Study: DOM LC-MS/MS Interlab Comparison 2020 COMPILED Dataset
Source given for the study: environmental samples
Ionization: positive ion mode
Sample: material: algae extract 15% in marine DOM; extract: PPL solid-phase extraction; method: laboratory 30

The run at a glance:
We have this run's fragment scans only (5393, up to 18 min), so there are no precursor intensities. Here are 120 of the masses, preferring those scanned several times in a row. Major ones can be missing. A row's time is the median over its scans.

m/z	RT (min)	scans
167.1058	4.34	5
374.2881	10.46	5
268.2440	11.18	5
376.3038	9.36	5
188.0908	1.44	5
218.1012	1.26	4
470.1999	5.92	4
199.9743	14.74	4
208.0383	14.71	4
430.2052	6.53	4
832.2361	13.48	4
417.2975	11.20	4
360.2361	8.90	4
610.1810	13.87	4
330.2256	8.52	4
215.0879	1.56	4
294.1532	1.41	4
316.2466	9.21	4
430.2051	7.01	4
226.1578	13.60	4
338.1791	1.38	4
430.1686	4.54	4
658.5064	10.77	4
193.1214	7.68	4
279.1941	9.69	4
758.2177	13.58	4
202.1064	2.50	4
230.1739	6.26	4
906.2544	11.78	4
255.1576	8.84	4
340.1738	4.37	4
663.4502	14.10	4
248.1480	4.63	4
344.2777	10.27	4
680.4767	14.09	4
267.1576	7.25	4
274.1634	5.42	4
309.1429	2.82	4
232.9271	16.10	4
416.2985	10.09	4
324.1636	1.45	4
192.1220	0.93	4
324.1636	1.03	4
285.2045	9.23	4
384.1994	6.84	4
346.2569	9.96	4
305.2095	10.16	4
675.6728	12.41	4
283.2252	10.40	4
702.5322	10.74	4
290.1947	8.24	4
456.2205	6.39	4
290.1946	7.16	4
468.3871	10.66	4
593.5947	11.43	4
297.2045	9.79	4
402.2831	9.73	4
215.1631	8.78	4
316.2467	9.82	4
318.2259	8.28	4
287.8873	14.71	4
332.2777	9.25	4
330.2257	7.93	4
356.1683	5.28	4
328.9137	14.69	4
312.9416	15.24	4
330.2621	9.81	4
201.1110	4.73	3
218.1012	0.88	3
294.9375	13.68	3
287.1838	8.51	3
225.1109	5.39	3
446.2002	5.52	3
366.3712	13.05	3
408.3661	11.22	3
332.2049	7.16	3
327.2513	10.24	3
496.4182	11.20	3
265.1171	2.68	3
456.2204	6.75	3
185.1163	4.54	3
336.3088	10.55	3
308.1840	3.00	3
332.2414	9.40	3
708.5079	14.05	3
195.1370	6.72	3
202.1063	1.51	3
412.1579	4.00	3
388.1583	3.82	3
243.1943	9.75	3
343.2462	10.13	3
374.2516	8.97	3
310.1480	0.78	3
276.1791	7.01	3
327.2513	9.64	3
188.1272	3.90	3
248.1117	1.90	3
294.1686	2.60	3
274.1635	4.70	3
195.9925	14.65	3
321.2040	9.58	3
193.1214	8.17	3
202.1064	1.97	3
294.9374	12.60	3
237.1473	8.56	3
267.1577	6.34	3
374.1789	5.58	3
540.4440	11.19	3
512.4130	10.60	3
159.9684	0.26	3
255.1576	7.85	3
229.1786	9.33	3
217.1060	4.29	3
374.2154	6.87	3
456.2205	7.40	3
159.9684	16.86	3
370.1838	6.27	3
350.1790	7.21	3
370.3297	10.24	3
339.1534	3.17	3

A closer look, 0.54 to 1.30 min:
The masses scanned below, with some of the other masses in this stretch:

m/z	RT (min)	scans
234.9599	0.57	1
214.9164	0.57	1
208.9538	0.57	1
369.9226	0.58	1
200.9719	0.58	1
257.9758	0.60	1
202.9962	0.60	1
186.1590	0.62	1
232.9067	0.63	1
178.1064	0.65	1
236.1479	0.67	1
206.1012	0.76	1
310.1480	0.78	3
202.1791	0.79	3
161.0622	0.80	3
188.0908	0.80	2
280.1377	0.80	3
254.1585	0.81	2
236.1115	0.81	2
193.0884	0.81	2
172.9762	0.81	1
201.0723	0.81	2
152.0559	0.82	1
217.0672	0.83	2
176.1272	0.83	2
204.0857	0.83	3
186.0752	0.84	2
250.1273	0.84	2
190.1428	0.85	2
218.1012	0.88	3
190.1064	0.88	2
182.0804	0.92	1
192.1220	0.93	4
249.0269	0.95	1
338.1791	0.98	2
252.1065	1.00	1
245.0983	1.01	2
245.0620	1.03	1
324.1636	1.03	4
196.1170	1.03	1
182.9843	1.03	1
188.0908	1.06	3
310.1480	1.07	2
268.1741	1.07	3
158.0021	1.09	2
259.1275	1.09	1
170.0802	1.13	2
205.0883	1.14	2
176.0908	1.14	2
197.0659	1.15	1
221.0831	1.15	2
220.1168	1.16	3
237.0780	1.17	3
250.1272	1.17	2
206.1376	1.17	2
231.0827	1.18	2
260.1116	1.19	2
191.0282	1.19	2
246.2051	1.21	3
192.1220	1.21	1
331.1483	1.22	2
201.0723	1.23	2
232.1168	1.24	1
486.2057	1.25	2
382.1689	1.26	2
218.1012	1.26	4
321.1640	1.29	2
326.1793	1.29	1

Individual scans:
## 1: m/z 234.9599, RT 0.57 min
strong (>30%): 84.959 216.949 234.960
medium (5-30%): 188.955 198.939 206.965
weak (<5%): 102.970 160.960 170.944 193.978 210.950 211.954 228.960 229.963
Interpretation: Reads as inorganic or metal-containing ion.

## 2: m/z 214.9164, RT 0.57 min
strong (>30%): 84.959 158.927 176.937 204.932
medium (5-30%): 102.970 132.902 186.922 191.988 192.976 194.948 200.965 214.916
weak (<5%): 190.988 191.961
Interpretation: Reads as inorganic or metal-containing ion.

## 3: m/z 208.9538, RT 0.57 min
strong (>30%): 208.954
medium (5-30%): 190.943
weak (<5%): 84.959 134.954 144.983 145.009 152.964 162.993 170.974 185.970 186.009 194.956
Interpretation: Reads as inorganic or metal-containing ion.

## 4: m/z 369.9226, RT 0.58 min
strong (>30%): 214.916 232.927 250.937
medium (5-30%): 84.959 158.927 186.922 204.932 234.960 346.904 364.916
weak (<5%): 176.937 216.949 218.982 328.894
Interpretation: Reads as inorganic or metal-containing ion.

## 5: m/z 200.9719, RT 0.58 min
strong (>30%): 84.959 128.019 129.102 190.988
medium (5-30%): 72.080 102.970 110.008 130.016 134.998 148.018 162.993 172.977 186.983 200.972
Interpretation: Reads as calcium adduct ion (CaC8H3NO3+). This scan alone may not settle the call.

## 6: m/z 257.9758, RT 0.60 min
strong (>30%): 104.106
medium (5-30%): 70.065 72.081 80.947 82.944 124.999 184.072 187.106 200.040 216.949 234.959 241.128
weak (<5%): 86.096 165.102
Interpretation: Reads as inorganic or metal-containing ion. This scan alone may not settle the call.

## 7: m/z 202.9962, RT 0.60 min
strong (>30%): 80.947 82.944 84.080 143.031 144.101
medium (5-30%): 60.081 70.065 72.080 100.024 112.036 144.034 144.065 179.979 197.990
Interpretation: No confident formula. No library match.

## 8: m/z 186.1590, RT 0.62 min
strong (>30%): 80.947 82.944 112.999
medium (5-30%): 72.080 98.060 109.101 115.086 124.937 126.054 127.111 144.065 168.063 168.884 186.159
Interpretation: By mass alone: 127.111 C8H15O+, 115.086 C5H11N2O+, 109.101 C8H13+, 98.060 C5H8NO+, 72.080 C4H10N+. No confident formula. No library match.

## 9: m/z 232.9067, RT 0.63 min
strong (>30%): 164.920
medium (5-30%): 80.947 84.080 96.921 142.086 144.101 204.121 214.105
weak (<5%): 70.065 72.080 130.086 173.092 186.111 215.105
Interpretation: No confident formula. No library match.

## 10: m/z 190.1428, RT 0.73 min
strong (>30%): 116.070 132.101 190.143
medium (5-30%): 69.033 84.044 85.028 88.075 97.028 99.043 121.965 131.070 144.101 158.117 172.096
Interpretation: C9H20NO3+; most likely C9H19NO3 as [M+H]+. No structure assigned.
Peaks: 69.033 = C4H5O+ | 84.044 = C4H6NO+ | 85.028 = C4H5O2+ | 88.075 = C4H10NO+ | 97.028 = C5H5O2+ | 99.043 = C5H7O2+ | 116.070 = C5H10NO2+ (C4H10O lost) | 131.070 = C6H11O3+ (C3H9N lost) | 132.101 = C6H14NO2+ (C3H6O lost) | 144.101 = C7H14NO2+ (C2H6O lost) | 158.117 = C8H16NO2+ (CH4O lost) | 190.143 = C9H20NO3+ precursor

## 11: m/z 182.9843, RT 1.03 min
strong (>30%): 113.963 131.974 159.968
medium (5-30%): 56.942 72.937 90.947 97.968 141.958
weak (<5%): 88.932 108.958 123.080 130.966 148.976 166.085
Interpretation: Reads as inorganic or metal-containing ion.

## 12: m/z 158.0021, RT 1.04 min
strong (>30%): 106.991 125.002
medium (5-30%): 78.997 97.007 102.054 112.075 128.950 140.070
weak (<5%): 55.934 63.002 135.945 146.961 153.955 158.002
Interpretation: No confident formula. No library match.

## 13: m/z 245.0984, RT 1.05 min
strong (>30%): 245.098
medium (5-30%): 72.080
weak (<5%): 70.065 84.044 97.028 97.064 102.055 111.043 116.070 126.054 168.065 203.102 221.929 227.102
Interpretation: By mass alone: 168.065 C8H10NO3+, 126.054 C6H8NO2+, 116.070 C5H10NO2+. No confident formula. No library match.

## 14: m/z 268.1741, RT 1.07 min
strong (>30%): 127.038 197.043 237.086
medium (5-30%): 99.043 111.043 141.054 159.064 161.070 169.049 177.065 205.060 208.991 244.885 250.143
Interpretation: No confident formula. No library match.

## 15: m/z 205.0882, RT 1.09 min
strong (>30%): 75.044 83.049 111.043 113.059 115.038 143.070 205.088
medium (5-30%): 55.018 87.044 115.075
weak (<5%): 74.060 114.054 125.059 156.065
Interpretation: Tentative composition C9H17O3S+.
Candidates for C9H17O3S [M]+, with the chance of each: COC(=O)CCC(=O)CC[S+](C)C (in silico) 0.14 | other 0.86
Peaks: 55.018 = C3H3O+ | 75.044 = C3H7O2+ | 83.049 = C5H7O+ | 87.044 = C4H7O2+ | 111.043 = C6H7O2+ | 113.059 = C6H9O2+ (C3H8OS lost) | 115.038 = C5H7O3+ (C4H10S lost) | 115.075 = C6H11O2+ (C3H6OS lost) | 125.059 = C7H9O2+ | 143.070 = C7H11O3+ (C2H6S lost) | 205.088 = C9H17O3S+ precursor

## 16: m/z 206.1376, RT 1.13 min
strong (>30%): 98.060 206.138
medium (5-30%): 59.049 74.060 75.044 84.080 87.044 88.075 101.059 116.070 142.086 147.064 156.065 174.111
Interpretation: C9H20NO4+; most likely C9H19NO4 as [M+H]+. No structure assigned.
Peaks: 59.049 = C3H7O+ | 74.060 = C3H8NO+ | 75.044 = C3H7O2+ | 84.080 = C5H10N+ | 87.044 = C4H7O2+ | 88.075 = C4H10NO+ | 98.060 = C5H8NO+ | 101.059 = C5H9O2+ | 116.070 = C5H10NO2+ (C4H10O2 lost) | 142.086 = C7H12NO2+ | 147.064 = C6H11O4+ (C3H9N lost) | 174.111 = C8H16NO3+ (CH4O lost) | 206.138 = C9H20NO4+ precursor

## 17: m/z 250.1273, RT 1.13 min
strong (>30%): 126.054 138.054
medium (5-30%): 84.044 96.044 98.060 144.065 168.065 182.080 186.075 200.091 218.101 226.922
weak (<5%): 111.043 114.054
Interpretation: Tentatively COC1OC(CO)C(OC)C(O)C1NC(C)=O or a related isomer (C10H19NO6, [M+H]+).
Peaks: 84.044 = C4H6NO+ | 96.044 = C5H6NO+ | 98.060 = C5H8NO+ | 111.043 = C6H7O2+ | 114.054 = C5H8NO2+ | 126.054 = C6H8NO2+ | 138.054 = C7H8NO2+ | 144.065 = C6H10NO3+ | 168.065 = C8H10NO3+ | 182.080 = C9H12NO3+ | 186.075 = C8H12NO4+ | 200.091 = C9H14NO4+ | 218.101 = C9H16NO5+ (CH4O lost)

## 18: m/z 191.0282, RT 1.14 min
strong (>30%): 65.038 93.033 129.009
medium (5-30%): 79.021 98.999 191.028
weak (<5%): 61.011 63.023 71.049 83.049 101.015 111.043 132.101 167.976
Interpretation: By mass alone: 65.038 C5H5+. Candidate ion formulas, none certain: C7H12O2PS+, score 0.11. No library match.

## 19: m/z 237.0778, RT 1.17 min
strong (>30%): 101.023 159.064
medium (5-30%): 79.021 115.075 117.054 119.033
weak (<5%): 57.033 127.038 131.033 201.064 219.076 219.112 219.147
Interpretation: Candidate ion formulas, none certain: C9H17O5S+, score 0.85. The first would be C9H16O5S as [M+H]+. Under C9H17O5S+: fragments: 159.064 C7H11O4+, 119.033 C4H7O4+, 117.054 C5H9O3+, 115.075 C6H11O2+, 101.023 C4H5O3+, 79.021 C2H7OS+. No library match.

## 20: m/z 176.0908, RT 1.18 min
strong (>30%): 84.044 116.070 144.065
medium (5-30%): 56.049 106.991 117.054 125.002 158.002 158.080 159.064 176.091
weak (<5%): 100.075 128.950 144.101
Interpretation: Tentatively dimethyl 2-aminopentanedioate, COC(=O)CCC(N)C(=O)OC (C7H13NO4, [M+H]+).
Candidates for C7H13NO4 [M+H]+, with the chance of each: dimethyl 2-aminopentanedioate, COC(=O)CCC(N)C(=O)OC 0.69 | other 0.31
Peaks: 56.049 = C3H6N+ | 84.044 = C4H6NO+ (C3H8O3 lost) | 116.070 = C5H10NO2+ (C2H4O2 lost) | 117.054 = C5H9O3+ (C2H5NO lost) | 144.065 = C6H10NO3+ (CH4O lost) | 158.080 = C7H12NO3+ (H2O lost) | 159.064 = C7H11O4+ (NH3 lost) | 176.091 = C7H14NO4+ precursor

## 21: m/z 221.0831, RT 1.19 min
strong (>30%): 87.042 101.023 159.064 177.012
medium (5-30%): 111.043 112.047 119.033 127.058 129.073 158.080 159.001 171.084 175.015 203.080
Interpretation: By mass alone: 159.064 C7H11O4+, 158.080 C7H12NO3+, 119.033 C4H7O4+, 101.023 C4H5O3+. No confident formula. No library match.

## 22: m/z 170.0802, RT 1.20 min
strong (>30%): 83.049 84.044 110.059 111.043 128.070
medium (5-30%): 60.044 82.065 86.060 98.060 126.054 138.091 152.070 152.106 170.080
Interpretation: Ion formula C8H12NO3+; adduct and structure open. May be an in-source fragment.
Peaks: 60.044 = C2H6NO+ | 82.065 = C5H8N+ (C3H4O3 lost) | 83.049 = C5H7O+ (C3H5NO2 lost) | 84.044 = C4H6NO+ (C4H6O2 lost) | 86.060 = C4H8NO+ (C4H4O2 lost) | 98.060 = C5H8NO+ (C3H4O2 lost) | 110.059 = C6H8NO+ (C2H4O2 lost) | 111.043 = C6H7O2+ (C2H5NO lost) | 126.054 = C6H8NO2+ (C2H4O lost) | 128.070 = C6H10NO2+ (C2H2O lost) | 152.070 = C8H10NO2+ (H2O lost) | 170.080 = C8H12NO3+ precursor

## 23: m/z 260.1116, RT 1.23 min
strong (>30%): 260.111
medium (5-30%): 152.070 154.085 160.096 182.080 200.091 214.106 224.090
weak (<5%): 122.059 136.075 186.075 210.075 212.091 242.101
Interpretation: C11H18NO6+; most likely C11H17NO6 as [M+H]+. No structure assigned.
Peaks: 122.059 = C7H8NO+ | 136.075 = C8H10NO+ | 152.070 = C8H10NO2+ | 154.085 = C8H12NO2+ | 160.096 = C7H14NO3+ | 182.080 = C9H12NO3+ (C2H6O3 lost) | 186.075 = C8H12NO4+ (C3H6O2 lost) | 200.091 = C9H14NO4+ (C2H4O2 lost) | 210.075 = C10H12NO4+ | 212.091 = C10H14NO4+ (CH4O2 lost) | 214.106 = C10H16NO4+ (CH2O2 lost) | 224.090 = C11H14NO4+ (2 H2O lost) | 242.101 = C11H16NO5+ (H2O lost) | 260.111 = C11H18NO6+ precursor

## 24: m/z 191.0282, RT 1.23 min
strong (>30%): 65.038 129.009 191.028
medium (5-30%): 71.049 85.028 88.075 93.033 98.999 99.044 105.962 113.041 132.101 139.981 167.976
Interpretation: By mass alone: 65.038 C5H5+. No confident formula. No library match.

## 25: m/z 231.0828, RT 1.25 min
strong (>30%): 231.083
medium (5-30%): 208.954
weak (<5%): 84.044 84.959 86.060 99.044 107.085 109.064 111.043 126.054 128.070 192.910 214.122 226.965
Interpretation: By mass alone: 128.070 C6H10NO2+, 126.054 C6H8NO2+, 107.085 C8H11+, 86.060 C4H8NO+, 84.044 C4H6NO+. No confident formula. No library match.

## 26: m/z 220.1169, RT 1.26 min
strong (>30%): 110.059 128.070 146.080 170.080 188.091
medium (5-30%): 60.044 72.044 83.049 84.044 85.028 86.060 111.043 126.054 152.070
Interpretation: C9H18NO5+; most likely C9H17NO5 as [M+H]+. No structure assigned.
Peaks: 60.044 = C2H6NO+ | 72.044 = C3H6NO+ | 83.049 = C5H7O+ | 84.044 = C4H6NO+ | 85.028 = C4H5O2+ | 86.060 = C4H8NO+ | 110.059 = C6H8NO+ | 111.043 = C6H7O2+ | 126.054 = C6H8NO2+ | 128.070 = C6H10NO2+ (C3H8O3 lost) | 146.080 = C6H12NO3+ (C3H6O2 lost) | 152.070 = C8H10NO2+ | 170.080 = C8H12NO3+ | 188.091 = C8H14NO4+ (CH4O lost)

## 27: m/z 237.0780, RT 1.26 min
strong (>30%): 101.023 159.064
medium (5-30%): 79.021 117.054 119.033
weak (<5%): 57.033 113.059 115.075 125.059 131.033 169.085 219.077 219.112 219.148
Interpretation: Candidate ion formulas, none certain: C9H17O5S+, score 0.88. The first would be C9H16O5S as [M+H]+. Under C9H17O5S+: assigned ions: 159.064 C7H11O4+, 119.033 C4H7O4+, 117.054 C5H9O3+, 101.023 C4H5O3+, 79.021 C2H7OS+. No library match.

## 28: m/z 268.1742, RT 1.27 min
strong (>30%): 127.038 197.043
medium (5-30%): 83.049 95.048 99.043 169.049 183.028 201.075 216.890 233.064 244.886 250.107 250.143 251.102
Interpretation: By mass alone: 95.048 C6H7O+, 83.049 C5H7O+. No confident formula. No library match.

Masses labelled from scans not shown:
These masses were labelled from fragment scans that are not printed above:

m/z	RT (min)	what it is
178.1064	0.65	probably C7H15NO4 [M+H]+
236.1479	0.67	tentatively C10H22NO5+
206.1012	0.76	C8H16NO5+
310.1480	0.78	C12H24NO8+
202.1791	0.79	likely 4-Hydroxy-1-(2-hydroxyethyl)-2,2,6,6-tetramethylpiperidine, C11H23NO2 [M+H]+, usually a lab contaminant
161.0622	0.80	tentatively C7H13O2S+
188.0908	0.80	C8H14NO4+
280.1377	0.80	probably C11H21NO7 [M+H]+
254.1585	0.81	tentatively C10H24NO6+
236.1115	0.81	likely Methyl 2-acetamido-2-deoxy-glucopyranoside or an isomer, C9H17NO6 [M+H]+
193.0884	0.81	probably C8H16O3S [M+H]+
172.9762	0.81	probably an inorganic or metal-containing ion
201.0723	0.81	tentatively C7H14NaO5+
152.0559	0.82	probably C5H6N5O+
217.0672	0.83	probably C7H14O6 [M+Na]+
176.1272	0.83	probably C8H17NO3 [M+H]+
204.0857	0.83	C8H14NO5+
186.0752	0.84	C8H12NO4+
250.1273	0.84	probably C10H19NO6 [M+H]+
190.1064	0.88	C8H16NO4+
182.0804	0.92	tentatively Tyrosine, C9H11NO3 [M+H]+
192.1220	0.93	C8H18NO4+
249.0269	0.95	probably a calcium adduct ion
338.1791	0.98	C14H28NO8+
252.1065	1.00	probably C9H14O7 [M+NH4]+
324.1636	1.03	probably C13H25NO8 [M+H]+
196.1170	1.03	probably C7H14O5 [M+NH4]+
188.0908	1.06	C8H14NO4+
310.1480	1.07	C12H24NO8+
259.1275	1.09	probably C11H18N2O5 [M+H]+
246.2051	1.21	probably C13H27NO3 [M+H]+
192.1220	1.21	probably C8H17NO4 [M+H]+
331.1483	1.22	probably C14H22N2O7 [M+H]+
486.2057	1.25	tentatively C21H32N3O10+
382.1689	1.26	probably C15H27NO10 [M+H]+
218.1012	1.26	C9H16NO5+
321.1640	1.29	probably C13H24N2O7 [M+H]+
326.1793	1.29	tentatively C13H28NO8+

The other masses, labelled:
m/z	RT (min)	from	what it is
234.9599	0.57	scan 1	probably an inorganic or metal-containing ion
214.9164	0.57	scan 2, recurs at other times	probably an inorganic or metal-containing ion (perhaps background, or a peak's tail)
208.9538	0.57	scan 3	probably an inorganic or metal-containing ion
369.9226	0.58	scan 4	probably an inorganic or metal-containing ion
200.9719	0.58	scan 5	probably a calcium adduct ion
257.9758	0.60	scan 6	probably an inorganic or metal-containing ion
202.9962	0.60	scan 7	no label
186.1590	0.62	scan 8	no label
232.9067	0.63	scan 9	no label
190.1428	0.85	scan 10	probably C9H19NO3 [M+H]+
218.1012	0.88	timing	probably [M+H-H2O]+ of the molecule that gives 236.1115 (likely Methyl 2-acetamido-2-deoxy-glucopyranoside or an isomer)
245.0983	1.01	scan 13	no label
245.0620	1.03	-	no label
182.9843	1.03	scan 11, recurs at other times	probably an inorganic or metal-containing ion (perhaps background, or a peak's tail)
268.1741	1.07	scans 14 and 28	no label
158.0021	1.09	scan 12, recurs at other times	no label (perhaps background, or a peak's tail)
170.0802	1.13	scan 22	C8H12NO3+
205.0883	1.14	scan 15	tentatively C9H17O3S+
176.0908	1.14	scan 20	tentatively dimethyl 2-aminopentanedioate, C7H13NO4 [M+H]+
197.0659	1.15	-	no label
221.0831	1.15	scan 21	no label
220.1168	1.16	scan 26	probably C9H17NO5 [M+H]+
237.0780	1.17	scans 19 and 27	no label
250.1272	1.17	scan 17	tentatively COC1OC(CO)C(OC)C(O)C1NC(C)=O or an isomer, C10H19NO6 [M+H]+
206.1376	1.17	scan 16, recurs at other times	probably C9H19NO4 [M+H]+ (perhaps background, or a peak's tail)
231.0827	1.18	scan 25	no label
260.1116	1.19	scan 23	probably C11H17NO6 [M+H]+
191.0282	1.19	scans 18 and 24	no label
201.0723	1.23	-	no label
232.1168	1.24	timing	probably [M+H-H2O]+ of the molecule that gives 250.1272 (tentatively COC1OC(CO)C(OC)C(O)C1NC(C)=O or an isomer)

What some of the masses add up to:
- At 0.81 min, 2 masses probably come from one molecule, likely Methyl 2-acetamido-2-deoxy-glucopyranoside or an isomer (C9H17NO6): 236.1115 [M+H]+ and 218.1012 [M+H-H2O]+.
- At 1.17 min, 2 masses probably come from one molecule, tentatively COC1OC(CO)C(OC)C(O)C1NC(C)=O or an isomer (C10H19NO6): 250.1272 [M+H]+ and 232.1168 [M+H-H2O]+.